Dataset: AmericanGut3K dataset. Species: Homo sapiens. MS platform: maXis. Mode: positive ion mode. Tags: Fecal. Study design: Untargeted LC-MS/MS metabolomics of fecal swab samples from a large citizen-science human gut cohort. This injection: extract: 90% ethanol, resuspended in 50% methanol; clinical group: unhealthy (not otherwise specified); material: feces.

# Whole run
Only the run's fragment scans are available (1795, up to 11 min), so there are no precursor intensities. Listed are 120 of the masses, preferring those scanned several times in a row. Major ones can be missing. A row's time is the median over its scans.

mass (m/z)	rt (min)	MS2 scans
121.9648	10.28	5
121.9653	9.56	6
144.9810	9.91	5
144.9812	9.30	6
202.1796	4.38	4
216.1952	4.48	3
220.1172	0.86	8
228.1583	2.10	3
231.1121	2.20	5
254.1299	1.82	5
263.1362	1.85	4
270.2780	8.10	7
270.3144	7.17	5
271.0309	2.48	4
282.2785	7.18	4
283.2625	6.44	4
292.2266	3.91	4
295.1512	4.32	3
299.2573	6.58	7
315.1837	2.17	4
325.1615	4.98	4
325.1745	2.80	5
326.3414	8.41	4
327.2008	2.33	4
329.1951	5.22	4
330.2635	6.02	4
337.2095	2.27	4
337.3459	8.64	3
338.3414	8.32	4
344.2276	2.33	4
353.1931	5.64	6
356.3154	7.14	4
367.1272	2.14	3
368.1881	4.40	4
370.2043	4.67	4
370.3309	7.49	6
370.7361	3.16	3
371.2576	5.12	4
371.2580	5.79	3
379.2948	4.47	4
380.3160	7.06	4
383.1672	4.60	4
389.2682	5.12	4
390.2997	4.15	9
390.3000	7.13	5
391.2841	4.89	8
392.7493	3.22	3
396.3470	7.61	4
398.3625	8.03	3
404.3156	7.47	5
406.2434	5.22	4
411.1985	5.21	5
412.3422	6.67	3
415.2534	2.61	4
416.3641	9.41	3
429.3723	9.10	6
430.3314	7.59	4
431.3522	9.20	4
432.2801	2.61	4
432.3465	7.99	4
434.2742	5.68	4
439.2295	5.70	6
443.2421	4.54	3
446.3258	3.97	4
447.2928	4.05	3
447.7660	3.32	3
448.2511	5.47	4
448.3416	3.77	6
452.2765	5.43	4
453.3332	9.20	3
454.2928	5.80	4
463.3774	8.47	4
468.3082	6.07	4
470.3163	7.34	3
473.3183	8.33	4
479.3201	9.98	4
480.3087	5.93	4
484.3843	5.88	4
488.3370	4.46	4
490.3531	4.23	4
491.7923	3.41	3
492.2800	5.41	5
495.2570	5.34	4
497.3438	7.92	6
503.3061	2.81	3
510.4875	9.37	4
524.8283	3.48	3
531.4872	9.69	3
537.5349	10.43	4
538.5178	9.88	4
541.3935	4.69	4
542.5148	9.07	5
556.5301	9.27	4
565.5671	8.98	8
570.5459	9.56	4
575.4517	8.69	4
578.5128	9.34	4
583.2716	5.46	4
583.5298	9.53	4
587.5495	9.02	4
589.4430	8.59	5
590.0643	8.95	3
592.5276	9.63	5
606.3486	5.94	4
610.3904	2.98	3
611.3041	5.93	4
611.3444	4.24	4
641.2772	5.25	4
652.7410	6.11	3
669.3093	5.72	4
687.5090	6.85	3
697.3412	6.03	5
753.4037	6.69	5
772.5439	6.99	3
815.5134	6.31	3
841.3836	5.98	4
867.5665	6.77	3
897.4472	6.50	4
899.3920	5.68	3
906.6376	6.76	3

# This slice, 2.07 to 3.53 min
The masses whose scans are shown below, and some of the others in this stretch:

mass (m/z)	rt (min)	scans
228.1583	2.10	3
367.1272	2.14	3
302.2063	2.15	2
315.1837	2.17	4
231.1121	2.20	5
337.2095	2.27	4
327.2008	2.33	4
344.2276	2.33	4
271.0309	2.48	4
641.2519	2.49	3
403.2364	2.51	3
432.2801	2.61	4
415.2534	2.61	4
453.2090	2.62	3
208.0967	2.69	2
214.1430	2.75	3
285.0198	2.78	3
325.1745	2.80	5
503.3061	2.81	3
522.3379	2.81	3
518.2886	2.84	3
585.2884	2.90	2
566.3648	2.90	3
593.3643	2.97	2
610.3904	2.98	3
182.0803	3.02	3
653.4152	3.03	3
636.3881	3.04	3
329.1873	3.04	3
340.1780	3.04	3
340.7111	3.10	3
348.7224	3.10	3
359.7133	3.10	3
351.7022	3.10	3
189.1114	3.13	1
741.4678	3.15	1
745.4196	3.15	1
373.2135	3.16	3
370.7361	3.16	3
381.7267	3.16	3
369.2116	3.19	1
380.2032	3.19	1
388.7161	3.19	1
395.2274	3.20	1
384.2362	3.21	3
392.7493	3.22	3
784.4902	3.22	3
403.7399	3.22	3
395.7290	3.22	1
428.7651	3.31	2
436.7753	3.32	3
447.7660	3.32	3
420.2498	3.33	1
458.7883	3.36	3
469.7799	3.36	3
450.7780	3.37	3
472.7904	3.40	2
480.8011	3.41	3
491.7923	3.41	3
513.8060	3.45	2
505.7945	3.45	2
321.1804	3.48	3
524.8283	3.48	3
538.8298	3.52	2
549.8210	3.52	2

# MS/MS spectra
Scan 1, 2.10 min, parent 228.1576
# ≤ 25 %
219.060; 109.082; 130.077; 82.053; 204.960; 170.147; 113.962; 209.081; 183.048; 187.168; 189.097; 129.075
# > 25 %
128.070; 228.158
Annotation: Composition C12H22NO3+; not identified further. A better scan would help confirm this.
Annotated peaks: 228.158 precursor | 128.070 C6H10NO2+ loss of C6H12O

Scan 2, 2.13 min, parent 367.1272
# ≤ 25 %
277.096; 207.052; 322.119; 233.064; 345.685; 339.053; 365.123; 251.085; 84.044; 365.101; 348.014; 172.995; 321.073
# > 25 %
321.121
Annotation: Best ion formula, uncertain: C20H19N2O5+. A better scan would help confirm this.

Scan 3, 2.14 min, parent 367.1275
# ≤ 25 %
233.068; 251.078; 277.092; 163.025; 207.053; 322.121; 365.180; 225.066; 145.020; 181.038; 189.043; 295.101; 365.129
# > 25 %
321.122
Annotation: Likely formula C20H18N2O5 ([M+H]+, ion C20H19N2O5+). A better scan would help confirm this.
Annotated peaks: 321.122 C19H17N2O3+ loss of CH2O2 | 251.078 C12H13NO5+• | 233.068 C12H11NO4+• | 225.066 C13H9N2O2+ loss of C7H10O3 | 163.025 C8H5NO3+•

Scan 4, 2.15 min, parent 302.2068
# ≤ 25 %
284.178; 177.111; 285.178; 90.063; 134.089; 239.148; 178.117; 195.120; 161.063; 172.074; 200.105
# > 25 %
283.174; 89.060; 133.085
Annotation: Likely magnesium adduct ion: MgC16H31O2Na+.

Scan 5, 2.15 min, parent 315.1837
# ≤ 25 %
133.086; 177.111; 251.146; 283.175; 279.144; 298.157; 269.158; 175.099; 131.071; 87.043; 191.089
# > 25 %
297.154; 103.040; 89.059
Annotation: Likely magnesium adduct ion: MgC15H31O3S+.

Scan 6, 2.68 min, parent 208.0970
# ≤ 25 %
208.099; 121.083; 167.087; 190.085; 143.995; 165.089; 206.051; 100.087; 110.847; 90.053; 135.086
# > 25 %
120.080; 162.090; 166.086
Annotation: Putatively N-acetylphenylalanine (C11H13NO3, [M+H]+): CC(=O)NC(Cc1ccccc1)C(=O)O.
Annotated peaks: 190.085 C11H12NO2+ loss of H2O | 166.086 C9H12NO2+ loss of C2H2O | 162.090 C10H12NO+ loss of CH2O2 | 120.080 C8H10N+ phenylalanine immonium

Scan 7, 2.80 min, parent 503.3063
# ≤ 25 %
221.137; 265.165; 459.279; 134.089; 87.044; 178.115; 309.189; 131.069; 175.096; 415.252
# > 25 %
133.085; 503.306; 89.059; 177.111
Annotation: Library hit: undecaethylene glycol; C22H46O12; [M+H]+; C(O)COCCOCCOCCOCCOCCOCCOCCOCCOCCOCCO.
Annotated peaks: 503.306 precursor | 265.165 C12H25O6+ from *CCOCCOCCOCCOCCOCCO | 221.137 C10H21O5+ from *CCOCCOCCOCCOCCO | 177.111 C8H17O4+ from *CCOCCOCCOCCO | 175.096 C8H15O4+ | 133.085 C6H13O3+ from *CCOCCOCCO | 131.069 C6H11O3+ | 89.059 C4H9O2+ from *CCOCCO | 87.044 C4H7O2+

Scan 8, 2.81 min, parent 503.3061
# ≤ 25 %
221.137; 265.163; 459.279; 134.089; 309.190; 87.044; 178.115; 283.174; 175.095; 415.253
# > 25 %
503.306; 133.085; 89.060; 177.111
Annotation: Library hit: undecaethylene glycol; C22H46O12; [M+H]+; OCCOCCOCCOCCOCCOCCOCCOCCOCCOCCOCCO.
Annotated peaks: 503.306 precursor | 283.174 C12H27O7+ from *OCCOCCOCCOCCOCCOCCO | 265.163 C12H25O6+ from *CCOCCOCCOCCOCCOCCO | 221.137 C10H21O5+ from *CCOCCOCCOCCOCCO | 177.111 C8H17O4+ from *CCOCCOCCOCCO | 175.095 C8H15O4+ | 133.085 C6H13O3+ from *CCOCCOCCO | 89.060 C4H9O2+ from *CCOCCO | 87.044 C4H7O2+

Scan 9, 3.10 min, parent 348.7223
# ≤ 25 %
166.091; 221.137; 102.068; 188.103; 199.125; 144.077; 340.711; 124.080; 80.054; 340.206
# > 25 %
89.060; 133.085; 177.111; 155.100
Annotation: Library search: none. Formula: undetermined. By mass alone: 89.060 C4H9O2+.

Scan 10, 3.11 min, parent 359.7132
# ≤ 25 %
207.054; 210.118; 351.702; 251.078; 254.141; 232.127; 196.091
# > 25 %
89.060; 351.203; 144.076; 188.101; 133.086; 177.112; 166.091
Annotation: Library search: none. Formula: undetermined. By mass alone: 144.076 C5H10N3O2+, 133.086 C6H13O3+, 89.060 C4H9O2+.

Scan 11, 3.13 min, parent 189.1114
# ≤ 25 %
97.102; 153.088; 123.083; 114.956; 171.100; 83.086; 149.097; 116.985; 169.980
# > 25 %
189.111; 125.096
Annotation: Tentatively Azelaic acid, O=C(O)CCCCCCCC(=O)O (C9H16O4, [M+H]+).

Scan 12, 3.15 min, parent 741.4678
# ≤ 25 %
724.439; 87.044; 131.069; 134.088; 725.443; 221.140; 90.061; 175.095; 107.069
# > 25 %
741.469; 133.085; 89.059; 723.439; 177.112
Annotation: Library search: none. Formula: undetermined. By mass alone: 107.069 C4H11O3+, 89.059 C4H9O2+, 87.044 C4H7O2+.

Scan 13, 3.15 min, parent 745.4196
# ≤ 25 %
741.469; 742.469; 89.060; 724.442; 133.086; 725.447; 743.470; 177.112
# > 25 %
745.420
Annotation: Best ion formula, uncertain: C32H66NaO17+. A better scan would help confirm this.

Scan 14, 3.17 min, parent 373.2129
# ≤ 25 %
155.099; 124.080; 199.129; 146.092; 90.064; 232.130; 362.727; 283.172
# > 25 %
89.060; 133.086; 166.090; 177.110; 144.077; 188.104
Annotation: Likely magnesium adduct ion: MgC11H33N4O8+.

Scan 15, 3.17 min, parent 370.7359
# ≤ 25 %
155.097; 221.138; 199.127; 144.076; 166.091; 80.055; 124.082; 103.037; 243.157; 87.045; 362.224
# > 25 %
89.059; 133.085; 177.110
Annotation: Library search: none. Formula: undetermined. By mass alone: 144.076 C5H10N3O2+, 89.059 C4H9O2+, 87.045 C4H7O2+.

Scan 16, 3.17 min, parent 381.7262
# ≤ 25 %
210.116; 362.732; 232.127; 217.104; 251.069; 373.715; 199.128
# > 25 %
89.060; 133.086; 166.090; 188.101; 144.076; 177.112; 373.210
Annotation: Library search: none. Formula: undetermined. By mass alone: 144.076 C5H10N3O2+, 133.086 C6H13O3+, 89.060 C4H9O2+.

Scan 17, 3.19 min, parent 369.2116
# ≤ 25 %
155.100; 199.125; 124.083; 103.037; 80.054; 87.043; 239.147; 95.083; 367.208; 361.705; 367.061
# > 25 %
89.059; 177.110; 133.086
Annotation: Likely magnesium adduct ion: MgC15H36NO5Cl+.

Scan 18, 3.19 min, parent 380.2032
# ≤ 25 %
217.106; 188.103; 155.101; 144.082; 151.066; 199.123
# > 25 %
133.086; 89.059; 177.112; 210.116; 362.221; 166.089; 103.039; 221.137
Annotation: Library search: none. Formula: undetermined. By mass alone: 133.086 C6H13O3+, 103.039 C4H7O3+.

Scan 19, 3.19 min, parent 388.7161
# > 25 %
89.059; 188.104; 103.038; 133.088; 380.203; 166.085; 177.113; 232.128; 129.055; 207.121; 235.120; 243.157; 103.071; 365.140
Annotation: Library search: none. Formula: undetermined. By mass alone: 129.055 C6H9O3+, 103.038 C4H7O3+, 89.059 C4H9O2+.

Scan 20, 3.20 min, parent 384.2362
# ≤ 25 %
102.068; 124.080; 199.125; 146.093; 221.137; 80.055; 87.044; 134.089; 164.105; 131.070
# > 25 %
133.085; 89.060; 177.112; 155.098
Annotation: Best ion formula, uncertain: C20H34NO6+. A better scan would help confirm this.
Annotated peaks: 221.137 C10H21O5+ loss of C10H13NO | 177.112 C8H17O4+ | 133.085 C6H13O3+ | 131.070 C6H11O3+ | 89.060 C4H9O2+ | 87.044 C4H7O2+

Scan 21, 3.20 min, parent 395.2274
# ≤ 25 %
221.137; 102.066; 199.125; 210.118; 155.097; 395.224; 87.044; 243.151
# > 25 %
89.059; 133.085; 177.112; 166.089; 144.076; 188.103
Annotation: Best ion formula, uncertain: C18H35O9+. This ion alone may not settle the call.
Annotated peaks: 395.224 precursor | 221.137 C10H21O5+ loss of C8H14O4 | 177.112 C8H17O4+ | 133.085 C6H13O3+ | 89.059 C4H9O2+ | 87.044 C4H7O2+

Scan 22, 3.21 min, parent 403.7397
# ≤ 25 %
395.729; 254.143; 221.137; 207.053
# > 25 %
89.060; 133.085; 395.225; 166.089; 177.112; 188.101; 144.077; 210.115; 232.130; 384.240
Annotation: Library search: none. Formula: undetermined. By mass alone: 89.060 C4H9O2+.

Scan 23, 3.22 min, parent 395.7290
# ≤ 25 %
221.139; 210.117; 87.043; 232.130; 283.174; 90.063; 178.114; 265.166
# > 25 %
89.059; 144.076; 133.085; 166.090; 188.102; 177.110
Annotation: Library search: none. Formula: undetermined. By mass alone: 144.076 C5H10N3O2+, 89.059 C4H9O2+, 87.043 C4H7O2+.

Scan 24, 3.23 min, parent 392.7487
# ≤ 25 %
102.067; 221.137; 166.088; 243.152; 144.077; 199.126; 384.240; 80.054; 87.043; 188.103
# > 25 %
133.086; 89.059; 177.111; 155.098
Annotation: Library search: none. Formula: undetermined. By mass alone: 133.086 C6H13O3+, 89.059 C4H9O2+.

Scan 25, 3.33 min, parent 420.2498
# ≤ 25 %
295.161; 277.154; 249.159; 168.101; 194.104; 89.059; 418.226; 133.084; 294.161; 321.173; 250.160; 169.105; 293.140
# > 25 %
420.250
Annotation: Best ion formula, uncertain: C22H34N3O5+. A better scan would help confirm this.
Annotated peaks: 420.250 precursor | 294.161 C20H22O2+• | 293.140 C19H19NO2+• | 277.154 C15H21N2O3+ loss of C7H13NO2 | 249.159 C14H21N2O2+ loss of C8H13NO3 | 194.104 C10H14N2O2+• | 168.101 C9H14NO2+

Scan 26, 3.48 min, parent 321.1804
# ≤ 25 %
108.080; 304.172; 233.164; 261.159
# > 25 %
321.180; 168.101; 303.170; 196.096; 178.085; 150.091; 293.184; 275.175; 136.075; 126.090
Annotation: Composition C17H25N2O4+; not identified further.
Annotated peaks: 321.180 precursor | 303.170 C17H23N2O3+ loss of H2O | 293.184 C16H25N2O3+ loss of CO | 275.175 C16H23N2O2+ loss of CH2O2 | 261.159 C15H21N2O2+ loss of C2H4O2 | 233.164 C14H21N2O+ loss of C3H4O3 | 196.096 C10H14NO3+ loss of C7H11NO | 178.085 C10H12NO2+ loss of C7H13NO2 | 168.101 C9H14NO2+ loss of C8H11NO2 | 150.091 C9H12NO+ loss of C8H13NO3 | 136.075 C8H10NO+ loss of C9H15NO3 | 126.090 C7H12NO+ loss of C10H13NO3 | 108.080 C7H10N+

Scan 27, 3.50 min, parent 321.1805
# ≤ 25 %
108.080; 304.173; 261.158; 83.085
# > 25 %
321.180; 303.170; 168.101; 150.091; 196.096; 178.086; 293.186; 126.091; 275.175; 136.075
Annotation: Composition C17H25N2O4+; not identified further.
Annotated peaks: 321.180 precursor | 303.170 C17H23N2O3+ loss of H2O | 293.186 C16H25N2O3+ loss of CO | 275.175 C16H23N2O2+ loss of CH2O2 | 261.158 C15H21N2O2+ loss of C2H4O2 | 196.096 C10H14NO3+ loss of C7H11NO | 178.086 C10H12NO2+ loss of C7H13NO2 | 168.101 C9H14NO2+ loss of C8H11NO2 | 150.091 C9H12NO+ loss of C8H13NO3 | 136.075 C8H10NO+ loss of C9H15NO3 | 126.091 C7H12NO+ loss of C10H13NO3 | 108.080 C7H10N+ | 83.085 C6H11+

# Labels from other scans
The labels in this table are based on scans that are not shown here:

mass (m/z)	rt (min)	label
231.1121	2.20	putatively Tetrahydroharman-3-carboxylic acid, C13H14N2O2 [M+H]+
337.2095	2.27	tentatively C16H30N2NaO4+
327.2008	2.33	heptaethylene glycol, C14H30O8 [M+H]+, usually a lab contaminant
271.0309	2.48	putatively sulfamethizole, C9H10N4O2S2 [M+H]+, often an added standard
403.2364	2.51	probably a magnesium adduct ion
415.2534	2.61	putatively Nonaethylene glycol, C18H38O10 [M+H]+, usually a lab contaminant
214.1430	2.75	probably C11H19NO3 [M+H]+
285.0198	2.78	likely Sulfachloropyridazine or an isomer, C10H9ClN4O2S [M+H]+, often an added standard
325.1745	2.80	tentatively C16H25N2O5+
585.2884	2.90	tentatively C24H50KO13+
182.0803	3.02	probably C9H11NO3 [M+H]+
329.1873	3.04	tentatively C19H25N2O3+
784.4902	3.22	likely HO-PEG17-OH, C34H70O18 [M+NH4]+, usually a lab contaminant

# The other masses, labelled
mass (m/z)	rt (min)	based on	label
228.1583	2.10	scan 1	probably C12H22NO3+
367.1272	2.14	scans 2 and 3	probably C20H18N2O5 [M+H]+
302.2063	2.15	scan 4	probably a magnesium adduct ion
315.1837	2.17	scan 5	probably a magnesium adduct ion
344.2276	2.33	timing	probably [M+NH4]+ of the molecule that gives 327.2008 (heptaethylene glycol), usually a lab contaminant
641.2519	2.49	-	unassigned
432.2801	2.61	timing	probably [M+NH4]+ of the molecule that gives 415.2534 (putatively Nonaethylene glycol), usually a lab contaminant
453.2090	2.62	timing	probably [M+K]+ of the molecule that gives 415.2534 (putatively Nonaethylene glycol), usually a lab contaminant
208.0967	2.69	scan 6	putatively N-acetylphenylalanine, C11H13NO3 [M+H]+
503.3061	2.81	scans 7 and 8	putatively undecaethylene glycol, C22H46O12 [M+H]+, usually a lab contaminant
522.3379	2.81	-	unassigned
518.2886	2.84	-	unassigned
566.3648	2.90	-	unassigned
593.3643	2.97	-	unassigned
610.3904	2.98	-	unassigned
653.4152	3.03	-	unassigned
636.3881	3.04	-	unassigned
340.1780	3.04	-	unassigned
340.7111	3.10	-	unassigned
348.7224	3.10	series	likely a PEG-type polymer or detergent, one of a series 44.026 Da apart in neutral mass
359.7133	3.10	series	likely a PEG-type polymer or detergent, one of a series 44.026 Da apart in neutral mass
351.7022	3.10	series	likely a PEG-type polymer or detergent, one of a series 44.026 Da apart in neutral mass
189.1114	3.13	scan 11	tentatively Azelaic acid, C9H16O4 [M+H]+
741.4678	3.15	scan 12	unassigned
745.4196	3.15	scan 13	tentatively C32H66NaO17+
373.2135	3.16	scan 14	probably a magnesium adduct ion
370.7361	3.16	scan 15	unassigned
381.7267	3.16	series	likely a PEG-type polymer or detergent, one of a series 44.026 Da apart in neutral mass
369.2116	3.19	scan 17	probably a magnesium adduct ion
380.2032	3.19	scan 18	unassigned
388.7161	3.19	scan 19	unassigned
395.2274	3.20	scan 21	tentatively C18H35O9+
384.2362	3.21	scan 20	tentatively C20H34NO6+
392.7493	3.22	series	likely a PEG-type polymer or detergent, one of a series 44.026 Da apart in neutral mass
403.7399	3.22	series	likely a PEG-type polymer or detergent, one of a series 44.026 Da apart in neutral mass
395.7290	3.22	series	likely a PEG-type polymer or detergent, one of a series 44.026 Da apart in neutral mass
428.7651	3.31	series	likely a PEG-type polymer or detergent, one of a series 44.026 Da apart in neutral mass
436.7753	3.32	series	likely a PEG-type polymer or detergent, one of a series 44.026 Da apart in neutral mass
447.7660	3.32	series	likely a PEG-type polymer or detergent, one of a series 44.026 Da apart in neutral mass
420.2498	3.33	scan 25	tentatively C22H34N3O5+
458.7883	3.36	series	likely a PEG-type polymer or detergent, one of a series 44.026 Da apart in neutral mass
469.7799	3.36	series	likely a PEG-type polymer or detergent, one of a series 44.026 Da apart in neutral mass
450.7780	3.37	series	likely a PEG-type polymer or detergent, one of a series 44.026 Da apart in neutral mass
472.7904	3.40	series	likely a PEG-type polymer or detergent, one of a series 44.026 Da apart in neutral mass
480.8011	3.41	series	likely a PEG-type polymer or detergent, one of a series 44.026 Da apart in neutral mass
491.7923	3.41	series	likely a PEG-type polymer or detergent, one of a series 44.026 Da apart in neutral mass
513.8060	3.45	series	likely a PEG-type polymer or detergent, one of a series 44.026 Da apart in neutral mass
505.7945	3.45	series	likely a PEG-type polymer or detergent, one of a series 44.026 Da apart in neutral mass
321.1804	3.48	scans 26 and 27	C17H25N2O4+
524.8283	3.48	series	likely a PEG-type polymer or detergent, one of a series 44.026 Da apart in neutral mass
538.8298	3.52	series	likely a PEG-type polymer or detergent, one of a series 44.026 Da apart in neutral mass
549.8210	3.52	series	likely a PEG-type polymer or detergent, one of a series 44.026 Da apart in neutral mass

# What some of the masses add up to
- At 2.33 min, 2 masses probably come from one molecule, heptaethylene glycol (C14H30O8), usually a lab contaminant: 327.2008 [M+H]+ and 344.2276 [M+NH4]+.
- At 2.61 min, 3 masses probably come from one molecule, putatively Nonaethylene glycol (C18H38O10), usually a lab contaminant: 415.2534 [M+H]+, 432.2801 [M+NH4]+ and 453.2090 [M+K]+.